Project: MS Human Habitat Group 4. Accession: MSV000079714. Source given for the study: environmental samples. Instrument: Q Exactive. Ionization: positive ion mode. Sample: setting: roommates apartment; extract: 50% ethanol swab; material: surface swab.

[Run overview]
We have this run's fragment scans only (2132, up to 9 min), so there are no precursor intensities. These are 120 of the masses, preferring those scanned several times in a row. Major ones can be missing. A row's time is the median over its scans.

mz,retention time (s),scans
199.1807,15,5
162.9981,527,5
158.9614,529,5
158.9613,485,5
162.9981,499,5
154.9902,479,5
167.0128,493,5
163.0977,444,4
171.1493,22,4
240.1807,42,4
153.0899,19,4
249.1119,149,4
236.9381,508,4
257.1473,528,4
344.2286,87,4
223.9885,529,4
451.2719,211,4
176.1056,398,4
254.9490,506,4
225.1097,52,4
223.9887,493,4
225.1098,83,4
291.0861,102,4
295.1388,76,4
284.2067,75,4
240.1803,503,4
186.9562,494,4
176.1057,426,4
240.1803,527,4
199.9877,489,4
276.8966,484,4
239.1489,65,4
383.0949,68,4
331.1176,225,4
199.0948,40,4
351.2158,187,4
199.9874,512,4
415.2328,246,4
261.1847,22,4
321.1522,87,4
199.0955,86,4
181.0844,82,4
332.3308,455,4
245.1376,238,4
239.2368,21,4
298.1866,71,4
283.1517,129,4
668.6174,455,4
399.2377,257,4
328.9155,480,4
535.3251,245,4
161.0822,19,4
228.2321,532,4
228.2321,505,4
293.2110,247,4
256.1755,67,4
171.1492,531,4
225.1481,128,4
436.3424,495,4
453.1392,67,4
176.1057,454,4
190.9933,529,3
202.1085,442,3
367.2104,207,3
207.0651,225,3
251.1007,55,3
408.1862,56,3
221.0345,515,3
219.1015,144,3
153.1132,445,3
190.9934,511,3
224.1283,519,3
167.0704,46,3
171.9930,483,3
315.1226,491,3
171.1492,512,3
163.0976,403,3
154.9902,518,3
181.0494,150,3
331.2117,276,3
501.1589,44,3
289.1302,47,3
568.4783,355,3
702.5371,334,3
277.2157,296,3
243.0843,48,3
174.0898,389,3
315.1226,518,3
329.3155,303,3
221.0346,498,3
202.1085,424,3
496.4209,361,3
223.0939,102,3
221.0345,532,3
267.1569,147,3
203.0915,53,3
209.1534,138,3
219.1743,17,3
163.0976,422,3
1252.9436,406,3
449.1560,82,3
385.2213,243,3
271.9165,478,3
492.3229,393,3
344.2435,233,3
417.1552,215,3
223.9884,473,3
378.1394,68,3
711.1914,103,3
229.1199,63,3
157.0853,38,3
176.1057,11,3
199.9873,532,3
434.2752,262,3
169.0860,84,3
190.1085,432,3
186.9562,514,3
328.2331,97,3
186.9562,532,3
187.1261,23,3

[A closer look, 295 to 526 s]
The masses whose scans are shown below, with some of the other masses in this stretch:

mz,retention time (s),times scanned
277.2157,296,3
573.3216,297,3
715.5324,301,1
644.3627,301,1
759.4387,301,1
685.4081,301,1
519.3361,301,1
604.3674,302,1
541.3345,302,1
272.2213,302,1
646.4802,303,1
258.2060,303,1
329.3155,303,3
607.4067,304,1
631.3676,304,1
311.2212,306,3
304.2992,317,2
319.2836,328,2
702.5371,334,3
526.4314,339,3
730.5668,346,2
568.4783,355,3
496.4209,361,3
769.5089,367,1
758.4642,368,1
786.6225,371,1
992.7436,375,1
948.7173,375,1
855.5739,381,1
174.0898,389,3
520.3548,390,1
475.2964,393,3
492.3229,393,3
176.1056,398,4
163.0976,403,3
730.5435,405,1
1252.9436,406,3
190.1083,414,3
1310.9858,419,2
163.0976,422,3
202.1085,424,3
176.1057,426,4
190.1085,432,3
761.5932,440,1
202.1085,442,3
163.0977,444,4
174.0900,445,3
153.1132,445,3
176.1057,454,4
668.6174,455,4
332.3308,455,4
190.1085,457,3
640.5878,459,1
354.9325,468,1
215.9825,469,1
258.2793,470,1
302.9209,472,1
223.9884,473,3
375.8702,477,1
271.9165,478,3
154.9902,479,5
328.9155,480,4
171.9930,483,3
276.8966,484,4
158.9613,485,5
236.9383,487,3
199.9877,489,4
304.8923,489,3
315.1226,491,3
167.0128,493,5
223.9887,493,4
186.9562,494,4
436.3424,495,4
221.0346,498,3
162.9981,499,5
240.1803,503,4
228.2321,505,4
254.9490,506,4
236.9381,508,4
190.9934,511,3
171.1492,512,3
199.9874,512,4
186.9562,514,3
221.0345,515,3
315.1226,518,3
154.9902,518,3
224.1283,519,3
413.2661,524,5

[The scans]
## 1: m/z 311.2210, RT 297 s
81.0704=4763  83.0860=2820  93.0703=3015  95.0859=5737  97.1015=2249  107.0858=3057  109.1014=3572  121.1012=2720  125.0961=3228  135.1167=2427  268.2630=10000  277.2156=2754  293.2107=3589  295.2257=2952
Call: Ion formula C18H31O4+; adduct and structure open. (p = 1.00). Likely class: Fatty Acyls.
Peak assignments: 81.0704 C6H9+; 83.0860 C6H11+; 93.0703 C7H9+; 95.0859 C7H11+; 97.1015 C7H13+; 107.0858 C8H11+; 109.1014 C8H13+; 121.1012 C9H13+; 135.1167 C10H15+; 293.2107 C18H29O3+ loss of H2O

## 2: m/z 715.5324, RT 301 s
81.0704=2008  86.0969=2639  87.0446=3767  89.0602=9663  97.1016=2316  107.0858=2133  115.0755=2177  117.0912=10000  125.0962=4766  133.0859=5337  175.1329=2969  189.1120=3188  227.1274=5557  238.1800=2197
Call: Low-mass fragments fit 117.0912 C6H13O2+, 115.0755 C6H11O2+, 107.0858 C8H11+, 97.1016 C7H13+, 89.0602 C4H9O2+, 87.0446 C4H7O2+, 86.0969 C5H12N+, 81.0704 C6H9+. Commonly read as 89.0602 (polyethylene glycol unit), 86.0969 (leucine or isoleucine immonium), though other structures fit.

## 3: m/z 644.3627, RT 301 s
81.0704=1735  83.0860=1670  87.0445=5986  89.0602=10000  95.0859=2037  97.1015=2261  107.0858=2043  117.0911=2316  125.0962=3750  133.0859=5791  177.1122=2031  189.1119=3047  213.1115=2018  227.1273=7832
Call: Tentative formulas, best first: C32H54NO12+, score 0.59. Top candidate: [M+NH4]+ of C32H50O12. Under C32H54NO12+: fragment formulas: 227.1273 C12H19O4+, 213.1115 C11H17O4+, 189.1119 C9H17O4+, 177.1122 C8H17O4+, 117.0911 C6H13O2+, 107.0858 C8H11+, 97.1015 C7H13+, 95.0859 C7H11+, 89.0602 C4H9O2+, 87.0445 C4H7O2+, 83.0860 C6H11+, 81.0704 C6H9+.

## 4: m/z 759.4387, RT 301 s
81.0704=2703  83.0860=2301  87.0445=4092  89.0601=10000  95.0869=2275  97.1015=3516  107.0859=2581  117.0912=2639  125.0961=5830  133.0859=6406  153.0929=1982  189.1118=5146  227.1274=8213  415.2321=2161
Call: Low-mass fragments fit 117.0912 C6H13O2+, 107.0859 C8H11+, 97.1015 C7H13+, 89.0601 C4H9O2+, 87.0445 C4H7O2+, 83.0860 C6H11+, 81.0704 C6H9+. Commonly read as 89.0601 (polyethylene glycol unit), though other structures fit.

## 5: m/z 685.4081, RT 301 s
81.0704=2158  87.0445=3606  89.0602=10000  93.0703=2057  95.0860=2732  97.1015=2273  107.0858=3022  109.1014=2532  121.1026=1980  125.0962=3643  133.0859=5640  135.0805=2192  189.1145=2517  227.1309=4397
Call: Low-mass fragments fit 135.0805 C9H11O+, 109.1014 C8H13+, 107.0858 C8H11+, 97.1015 C7H13+, 95.0860 C7H11+, 93.0703 C7H9+, 89.0602 C4H9O2+, 87.0445 C4H7O2+, 81.0704 C6H9+. Commonly read as 89.0602 (polyethylene glycol unit), though other structures fit.

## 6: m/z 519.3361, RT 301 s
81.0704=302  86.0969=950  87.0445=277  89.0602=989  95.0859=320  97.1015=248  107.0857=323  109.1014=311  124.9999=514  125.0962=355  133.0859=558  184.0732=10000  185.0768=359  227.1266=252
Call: Low-mass fragments fit 89.0602 C4H9O2+, 86.0969 C5H12N+.

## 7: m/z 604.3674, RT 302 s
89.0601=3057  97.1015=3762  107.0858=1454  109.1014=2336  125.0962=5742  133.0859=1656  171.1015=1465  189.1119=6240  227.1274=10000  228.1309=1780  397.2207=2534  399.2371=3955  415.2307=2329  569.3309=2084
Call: Tentative composition C30H54NO11+.
Peak assignments: 89.0601 C4H9O2+; 97.1015 C7H13+; 107.0858 C8H11+; 109.1014 C8H13+; 171.1015 C9H15O3+; 189.1119 C9H17O4+; 227.1274 C12H19O4+; 399.2371 C21H35O7+; 569.3309 C30H49O10+ loss of H2O + NH3

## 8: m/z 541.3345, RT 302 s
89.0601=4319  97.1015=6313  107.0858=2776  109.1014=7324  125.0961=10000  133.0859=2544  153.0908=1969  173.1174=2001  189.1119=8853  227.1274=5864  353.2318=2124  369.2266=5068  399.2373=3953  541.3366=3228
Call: Low-mass fragments fit 173.1174 C9H17O3+, 109.1014 C8H13+, 107.0858 C8H11+, 97.1015 C7H13+, 89.0601 C4H9O2+. Commonly read as 89.0601 (polyethylene glycol unit), though other structures fit. Tentative formulas, best first: C29H49O9+, score 0.46; C27H50NaO9+, score 0.17.

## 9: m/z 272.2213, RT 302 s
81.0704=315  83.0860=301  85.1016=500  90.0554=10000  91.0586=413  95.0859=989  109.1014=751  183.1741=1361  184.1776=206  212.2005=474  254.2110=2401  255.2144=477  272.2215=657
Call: Likely 3-(dodecanoylamino)propanoic acid, CCCCCCCCCCCC(=O)NCCC(=O)O or a close isomer (C15H29NO3, [M+H]+). (p = 0.70).
Peak assignments: 85.1016 C6H13+; 90.0554 C3H8NO2+; 95.0859 C7H11+; 109.1014 C8H13+; 183.1741 C12H23O+ loss of C3H7NO2; 212.2005 C13H26NO+ loss of C2H4O2; 254.2110 C15H28NO2+ loss of H2O; 272.2215 precursor

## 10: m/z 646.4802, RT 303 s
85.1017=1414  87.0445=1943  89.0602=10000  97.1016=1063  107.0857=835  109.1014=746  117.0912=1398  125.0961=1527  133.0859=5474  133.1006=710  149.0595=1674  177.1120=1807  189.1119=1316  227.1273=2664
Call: Low-mass fragments fit 117.0912 C6H13O2+, 109.1014 C8H13+, 107.0857 C8H11+, 97.1016 C7H13+, 89.0602 C4H9O2+, 87.0445 C4H7O2+, 85.1017 C6H13+. Commonly read as 89.0602 (polyethylene glycol unit), though other structures fit.

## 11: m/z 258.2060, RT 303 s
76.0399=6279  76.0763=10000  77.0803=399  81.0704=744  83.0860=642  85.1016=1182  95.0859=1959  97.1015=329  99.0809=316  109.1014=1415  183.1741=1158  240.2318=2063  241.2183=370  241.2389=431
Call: Likely N-Lauroylglycine, CCCCCCCCCCCC(=O)NCC(=O)O or a close isomer (C14H27NO3, [M+H]+). (p = 0.80).
Peak assignments: 76.0399 C2H6NO2+; 76.0763 C3H10NO+; 81.0704 C6H9+; 83.0860 C6H11+; 85.1016 C6H13+; 95.0859 C7H11+; 109.1014 C8H13+; 183.1741 C12H23O+ loss of C2H5NO2

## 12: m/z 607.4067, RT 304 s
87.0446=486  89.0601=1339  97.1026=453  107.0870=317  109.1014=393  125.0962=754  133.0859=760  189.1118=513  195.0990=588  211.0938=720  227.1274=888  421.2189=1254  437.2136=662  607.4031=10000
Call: Low-mass fragments fit 109.1014 C8H13+, 89.0601 C4H9O2+, 87.0446 C4H7O2+. Commonly read as 89.0601 (polyethylene glycol unit), though other structures fit.

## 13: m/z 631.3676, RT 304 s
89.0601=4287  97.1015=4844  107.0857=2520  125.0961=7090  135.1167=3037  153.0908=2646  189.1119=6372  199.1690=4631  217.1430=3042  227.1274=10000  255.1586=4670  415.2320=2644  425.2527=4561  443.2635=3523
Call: Ion C32H55O12+, likely [M+H]+ of C32H54O12; structure open. This scan alone may not settle the call. (p = 0.75).
Peak assignments: 89.0601 C4H9O2+; 97.1015 C7H13+; 107.0857 C8H11+; 135.1167 C10H15+; 153.0908 C9H13O2+; 189.1119 C9H17O4+; 199.1690 C12H23O2+; 217.1430 C11H21O4+; 227.1274 C12H19O4+; 255.1586 C14H23O4+; 415.2320 C21H35O8+; 425.2527 C23H37O7+; 443.2635 C23H39O8+

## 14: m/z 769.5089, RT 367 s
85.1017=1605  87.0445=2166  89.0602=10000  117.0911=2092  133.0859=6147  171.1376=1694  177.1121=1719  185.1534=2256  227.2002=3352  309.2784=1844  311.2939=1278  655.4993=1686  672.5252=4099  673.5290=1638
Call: Low-mass fragments fit 117.0911 C6H13O2+, 89.0602 C4H9O2+, 87.0445 C4H7O2+, 85.1017 C6H13+. Commonly read as 89.0602 (polyethylene glycol unit), though other structures fit.

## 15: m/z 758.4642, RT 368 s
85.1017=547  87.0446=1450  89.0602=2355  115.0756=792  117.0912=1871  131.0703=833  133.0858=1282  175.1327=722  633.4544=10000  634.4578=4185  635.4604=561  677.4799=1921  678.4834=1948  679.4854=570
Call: Low-mass fragments fit 131.0703 C6H11O3+, 117.0912 C6H13O2+, 115.0756 C6H11O2+, 89.0602 C4H9O2+, 87.0446 C4H7O2+, 85.1017 C6H13+. Commonly read as 89.0602 (polyethylene glycol unit), though other structures fit.

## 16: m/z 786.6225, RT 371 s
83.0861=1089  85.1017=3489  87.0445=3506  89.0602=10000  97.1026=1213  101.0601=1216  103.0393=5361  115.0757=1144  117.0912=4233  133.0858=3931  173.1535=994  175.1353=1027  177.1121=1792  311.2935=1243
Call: Low-mass fragments fit 117.0912 C6H13O2+, 115.0757 C6H11O2+, 103.0393 C4H7O3+, 101.0601 C5H9O2+, 89.0602 C4H9O2+, 87.0445 C4H7O2+, 85.1017 C6H13+, 83.0861 C6H11+. Commonly read as 89.0602 (polyethylene glycol unit), though other structures fit.

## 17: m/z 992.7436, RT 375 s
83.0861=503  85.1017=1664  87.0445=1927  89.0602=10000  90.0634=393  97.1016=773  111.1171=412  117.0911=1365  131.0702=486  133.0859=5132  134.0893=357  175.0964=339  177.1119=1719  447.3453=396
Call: Tentatively CCCCCCCCCCCCCCCCCCOCCOCCOCCOCCOCCOCCOCCOCCOCCOCCOCCOCCOCCOCCOCCOCCO or a related isomer (C50H102O17, [M+NH4]+). (p = 0.53).
Peak assignments: 83.0861 C6H11+; 85.1017 C6H13+; 87.0445 C4H7O2+; 89.0602 C4H9O2+; 97.1016 C7H13+; 111.1171 C8H15+; 117.0911 C6H13O2+; 131.0702 C6H11O3+; 177.1119 C8H17O4+

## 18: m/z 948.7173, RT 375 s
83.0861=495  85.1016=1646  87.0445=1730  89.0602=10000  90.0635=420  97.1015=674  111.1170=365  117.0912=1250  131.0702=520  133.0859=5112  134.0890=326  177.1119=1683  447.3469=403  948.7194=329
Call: Ion C48H102NO16+, likely [M+NH4]+ of C48H98O16; structure open. (p = 0.89).
Peak assignments: 83.0861 C6H11+; 85.1016 C6H13+; 87.0445 C4H7O2+; 89.0602 C4H9O2+; 97.1015 C7H13+; 117.0912 C6H13O2+; 131.0702 C6H11O3+; 177.1119 C8H17O4+; 447.3469 C28H47O4+; 948.7194 precursor
Ranked candidates for C48H98O16 [M+NH4]+: CCCCCCCCCCCCCCCCCCOCCOCCOCCOCCOCCOCCOCCOCCOCCOCCOCCOCCOCCOCCOCCO 0.48; none of these 0.52

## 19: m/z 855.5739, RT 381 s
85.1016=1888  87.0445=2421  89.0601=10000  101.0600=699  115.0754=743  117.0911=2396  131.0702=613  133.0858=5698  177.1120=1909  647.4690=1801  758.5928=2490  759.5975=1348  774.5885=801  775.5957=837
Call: Low-mass fragments fit 131.0702 C6H11O3+, 117.0911 C6H13O2+, 115.0754 C6H11O2+, 101.0600 C5H9O2+, 89.0601 C4H9O2+, 87.0445 C4H7O2+, 85.1016 C6H13+. Commonly read as 89.0601 (polyethylene glycol unit), though other structures fit.

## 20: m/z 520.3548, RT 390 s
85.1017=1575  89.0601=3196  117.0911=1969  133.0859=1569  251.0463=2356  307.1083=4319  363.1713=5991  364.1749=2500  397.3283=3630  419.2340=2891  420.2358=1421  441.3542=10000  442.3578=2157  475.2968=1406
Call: Tentative composition C30H51NO4P+. (p = 0.68).
Peak assignments: 85.1017 C6H13+; 251.0463 C12H12O4P+; 363.1713 C20H28O4P+; 419.2340 C24H36O4P+; 475.2968 C28H44O4P+ loss of C2H7N

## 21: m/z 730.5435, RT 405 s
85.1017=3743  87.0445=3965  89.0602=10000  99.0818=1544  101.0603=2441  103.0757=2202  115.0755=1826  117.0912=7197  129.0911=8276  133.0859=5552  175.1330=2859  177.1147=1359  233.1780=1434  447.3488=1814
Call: Low-mass fragments fit 129.0911 C7H13O2+, 117.0912 C6H13O2+, 115.0755 C6H11O2+, 103.0757 C5H11O2+, 101.0603 C5H9O2+, 89.0602 C4H9O2+, 87.0445 C4H7O2+, 85.1017 C6H13+. Commonly read as 89.0602 (polyethylene glycol unit), though other structures fit. Tentative formulas, best first: C40H76NO10+, score 0.18.

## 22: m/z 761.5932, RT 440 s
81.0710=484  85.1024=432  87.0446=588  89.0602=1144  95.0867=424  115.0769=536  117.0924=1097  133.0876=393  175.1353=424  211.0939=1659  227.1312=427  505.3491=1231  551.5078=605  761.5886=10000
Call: Tentative composition C44H82NaO8+.
Peak assignments: 87.0446 C4H7O2+; 211.0939 C9H16NaO4+; 505.3491 C28H50NaO6+; 761.5886 precursor

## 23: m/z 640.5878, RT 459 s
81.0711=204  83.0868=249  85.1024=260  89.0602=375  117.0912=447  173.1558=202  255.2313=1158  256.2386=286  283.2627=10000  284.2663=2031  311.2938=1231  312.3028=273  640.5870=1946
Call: Tentative composition C39H78NO5+.
Peak assignments: 117.0912 C6H13O2+; 255.2313 C16H31O2+; 283.2627 C18H35O2+; 311.2938 C20H39O2+; 640.5870 precursor

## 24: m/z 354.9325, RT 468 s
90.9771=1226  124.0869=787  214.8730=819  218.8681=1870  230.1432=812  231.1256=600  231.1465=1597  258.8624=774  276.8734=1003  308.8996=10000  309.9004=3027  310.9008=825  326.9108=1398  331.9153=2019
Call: Reads as inorganic or metal-containing ion. (p = 0.80)

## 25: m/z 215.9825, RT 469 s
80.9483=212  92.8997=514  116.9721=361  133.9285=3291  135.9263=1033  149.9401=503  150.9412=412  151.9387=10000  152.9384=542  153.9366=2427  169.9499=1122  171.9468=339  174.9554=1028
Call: Reads as inorganic or metal-containing ion. (p = 0.80)

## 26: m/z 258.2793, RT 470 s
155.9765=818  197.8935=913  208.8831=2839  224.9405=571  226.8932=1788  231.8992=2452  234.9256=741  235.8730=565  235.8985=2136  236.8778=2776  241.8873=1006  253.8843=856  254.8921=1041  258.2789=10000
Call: Reads as inorganic or metal-containing ion. This scan alone may not settle the call. (p = 0.78)

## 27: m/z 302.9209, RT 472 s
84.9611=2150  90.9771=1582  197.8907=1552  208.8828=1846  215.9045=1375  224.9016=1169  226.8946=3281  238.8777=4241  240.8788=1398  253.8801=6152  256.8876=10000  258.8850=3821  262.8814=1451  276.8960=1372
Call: Reads as inorganic or metal-containing ion. (p = 0.80)

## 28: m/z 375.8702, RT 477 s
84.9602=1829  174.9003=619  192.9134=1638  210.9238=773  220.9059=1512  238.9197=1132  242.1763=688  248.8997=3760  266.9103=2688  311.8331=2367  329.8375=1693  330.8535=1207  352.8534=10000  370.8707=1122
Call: Reads as inorganic or metal-containing ion. (p = 0.80)

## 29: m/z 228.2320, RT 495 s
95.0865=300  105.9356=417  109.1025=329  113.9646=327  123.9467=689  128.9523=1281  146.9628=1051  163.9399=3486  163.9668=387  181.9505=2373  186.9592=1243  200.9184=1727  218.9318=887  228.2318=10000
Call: Reads as inorganic or metal-containing ion. (p = 0.80)

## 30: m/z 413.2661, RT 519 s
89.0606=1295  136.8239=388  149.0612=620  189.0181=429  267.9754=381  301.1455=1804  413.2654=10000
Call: Ion formula C24H38NaO4+; adduct and structure open.

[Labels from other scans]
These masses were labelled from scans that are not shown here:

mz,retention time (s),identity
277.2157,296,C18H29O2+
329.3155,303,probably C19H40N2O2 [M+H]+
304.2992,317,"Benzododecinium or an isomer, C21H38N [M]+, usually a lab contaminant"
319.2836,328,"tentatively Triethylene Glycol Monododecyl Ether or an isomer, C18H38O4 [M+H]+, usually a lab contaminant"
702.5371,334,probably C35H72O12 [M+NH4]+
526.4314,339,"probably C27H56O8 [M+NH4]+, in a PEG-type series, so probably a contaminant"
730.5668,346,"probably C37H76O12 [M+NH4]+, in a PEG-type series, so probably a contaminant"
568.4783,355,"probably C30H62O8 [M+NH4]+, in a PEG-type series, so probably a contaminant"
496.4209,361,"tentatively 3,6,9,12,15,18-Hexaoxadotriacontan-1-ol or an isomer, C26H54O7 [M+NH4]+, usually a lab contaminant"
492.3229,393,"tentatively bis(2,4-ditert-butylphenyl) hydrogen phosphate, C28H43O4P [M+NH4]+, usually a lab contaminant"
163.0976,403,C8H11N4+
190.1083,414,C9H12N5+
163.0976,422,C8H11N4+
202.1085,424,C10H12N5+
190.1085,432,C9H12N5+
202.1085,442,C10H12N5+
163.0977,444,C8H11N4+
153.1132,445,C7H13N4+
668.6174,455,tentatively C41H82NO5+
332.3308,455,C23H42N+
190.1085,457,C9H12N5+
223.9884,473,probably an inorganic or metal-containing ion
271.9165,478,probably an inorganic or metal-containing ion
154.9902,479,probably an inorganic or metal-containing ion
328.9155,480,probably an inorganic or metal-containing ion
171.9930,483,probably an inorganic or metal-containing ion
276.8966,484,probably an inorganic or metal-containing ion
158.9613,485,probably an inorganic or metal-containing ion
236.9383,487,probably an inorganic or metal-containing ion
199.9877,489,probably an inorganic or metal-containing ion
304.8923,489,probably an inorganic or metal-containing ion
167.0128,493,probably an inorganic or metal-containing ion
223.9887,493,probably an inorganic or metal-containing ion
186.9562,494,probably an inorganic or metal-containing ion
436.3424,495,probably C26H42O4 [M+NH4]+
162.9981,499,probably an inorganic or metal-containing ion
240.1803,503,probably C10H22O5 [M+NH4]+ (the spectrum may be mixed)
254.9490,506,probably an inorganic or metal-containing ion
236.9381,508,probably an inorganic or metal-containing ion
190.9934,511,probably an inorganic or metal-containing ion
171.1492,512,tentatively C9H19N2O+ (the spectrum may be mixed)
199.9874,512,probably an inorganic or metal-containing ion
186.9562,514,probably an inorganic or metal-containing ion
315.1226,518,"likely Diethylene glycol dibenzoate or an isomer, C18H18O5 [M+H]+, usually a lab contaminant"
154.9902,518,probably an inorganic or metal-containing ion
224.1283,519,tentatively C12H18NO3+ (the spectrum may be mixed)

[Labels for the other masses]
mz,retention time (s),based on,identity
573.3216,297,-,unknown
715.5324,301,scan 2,unknown
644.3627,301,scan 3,unknown
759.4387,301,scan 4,unknown
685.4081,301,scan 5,unknown
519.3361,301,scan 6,unknown
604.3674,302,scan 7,tentatively C30H54NO11+
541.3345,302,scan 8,unknown
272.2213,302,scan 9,"likely 3-(dodecanoylamino)propanoic acid or an isomer, C15H29NO3 [M+H]+"
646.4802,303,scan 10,unknown
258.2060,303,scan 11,"likely N-Lauroylglycine or an isomer, C14H27NO3 [M+H]+"
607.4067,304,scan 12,unknown
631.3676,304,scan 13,probably C32H54O12 [M+H]+
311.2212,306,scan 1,C18H31O4+
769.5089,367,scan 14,unknown
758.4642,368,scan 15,unknown
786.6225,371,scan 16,unknown
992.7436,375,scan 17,"tentatively CCCCCCCCCCCCCCCCCCOCCOCCOCCOCCOCCOCCOCCOCCOCCOCCOCCOCCOCCOCCOCCOCCO or an isomer, C50H102O17 [M+NH4]+, usually a lab contaminant"
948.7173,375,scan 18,probably C48H98O16 [M+NH4]+
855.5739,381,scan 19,unknown
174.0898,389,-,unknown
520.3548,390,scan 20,tentatively C30H51NO4P+
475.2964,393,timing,"probably [M+H]+ of the molecule that gives 492.3229 (C28H43O4P), usually a lab contaminant"
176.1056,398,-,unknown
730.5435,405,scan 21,unknown
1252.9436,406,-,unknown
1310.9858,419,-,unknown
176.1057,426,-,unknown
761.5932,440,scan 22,tentatively C44H82NaO8+
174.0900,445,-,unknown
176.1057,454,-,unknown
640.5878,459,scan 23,tentatively C39H78NO5+
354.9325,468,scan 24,probably an inorganic or metal-containing ion
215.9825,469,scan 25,probably an inorganic or metal-containing ion
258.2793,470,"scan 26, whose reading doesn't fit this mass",unknown
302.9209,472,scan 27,probably an inorganic or metal-containing ion
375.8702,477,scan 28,probably an inorganic or metal-containing ion
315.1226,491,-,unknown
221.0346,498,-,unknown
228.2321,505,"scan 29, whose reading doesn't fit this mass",unknown
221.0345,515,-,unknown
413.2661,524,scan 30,probably C24H38NaO4+

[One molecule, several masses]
- At 393 s, 2 masses probably come from one molecule, tentatively bis(2,4-ditert-butylphenyl) hydrogen phosphate (C28H43O4P), usually a lab contaminant: 492.3229 [M+NH4]+ and 475.2964 [M+H]+.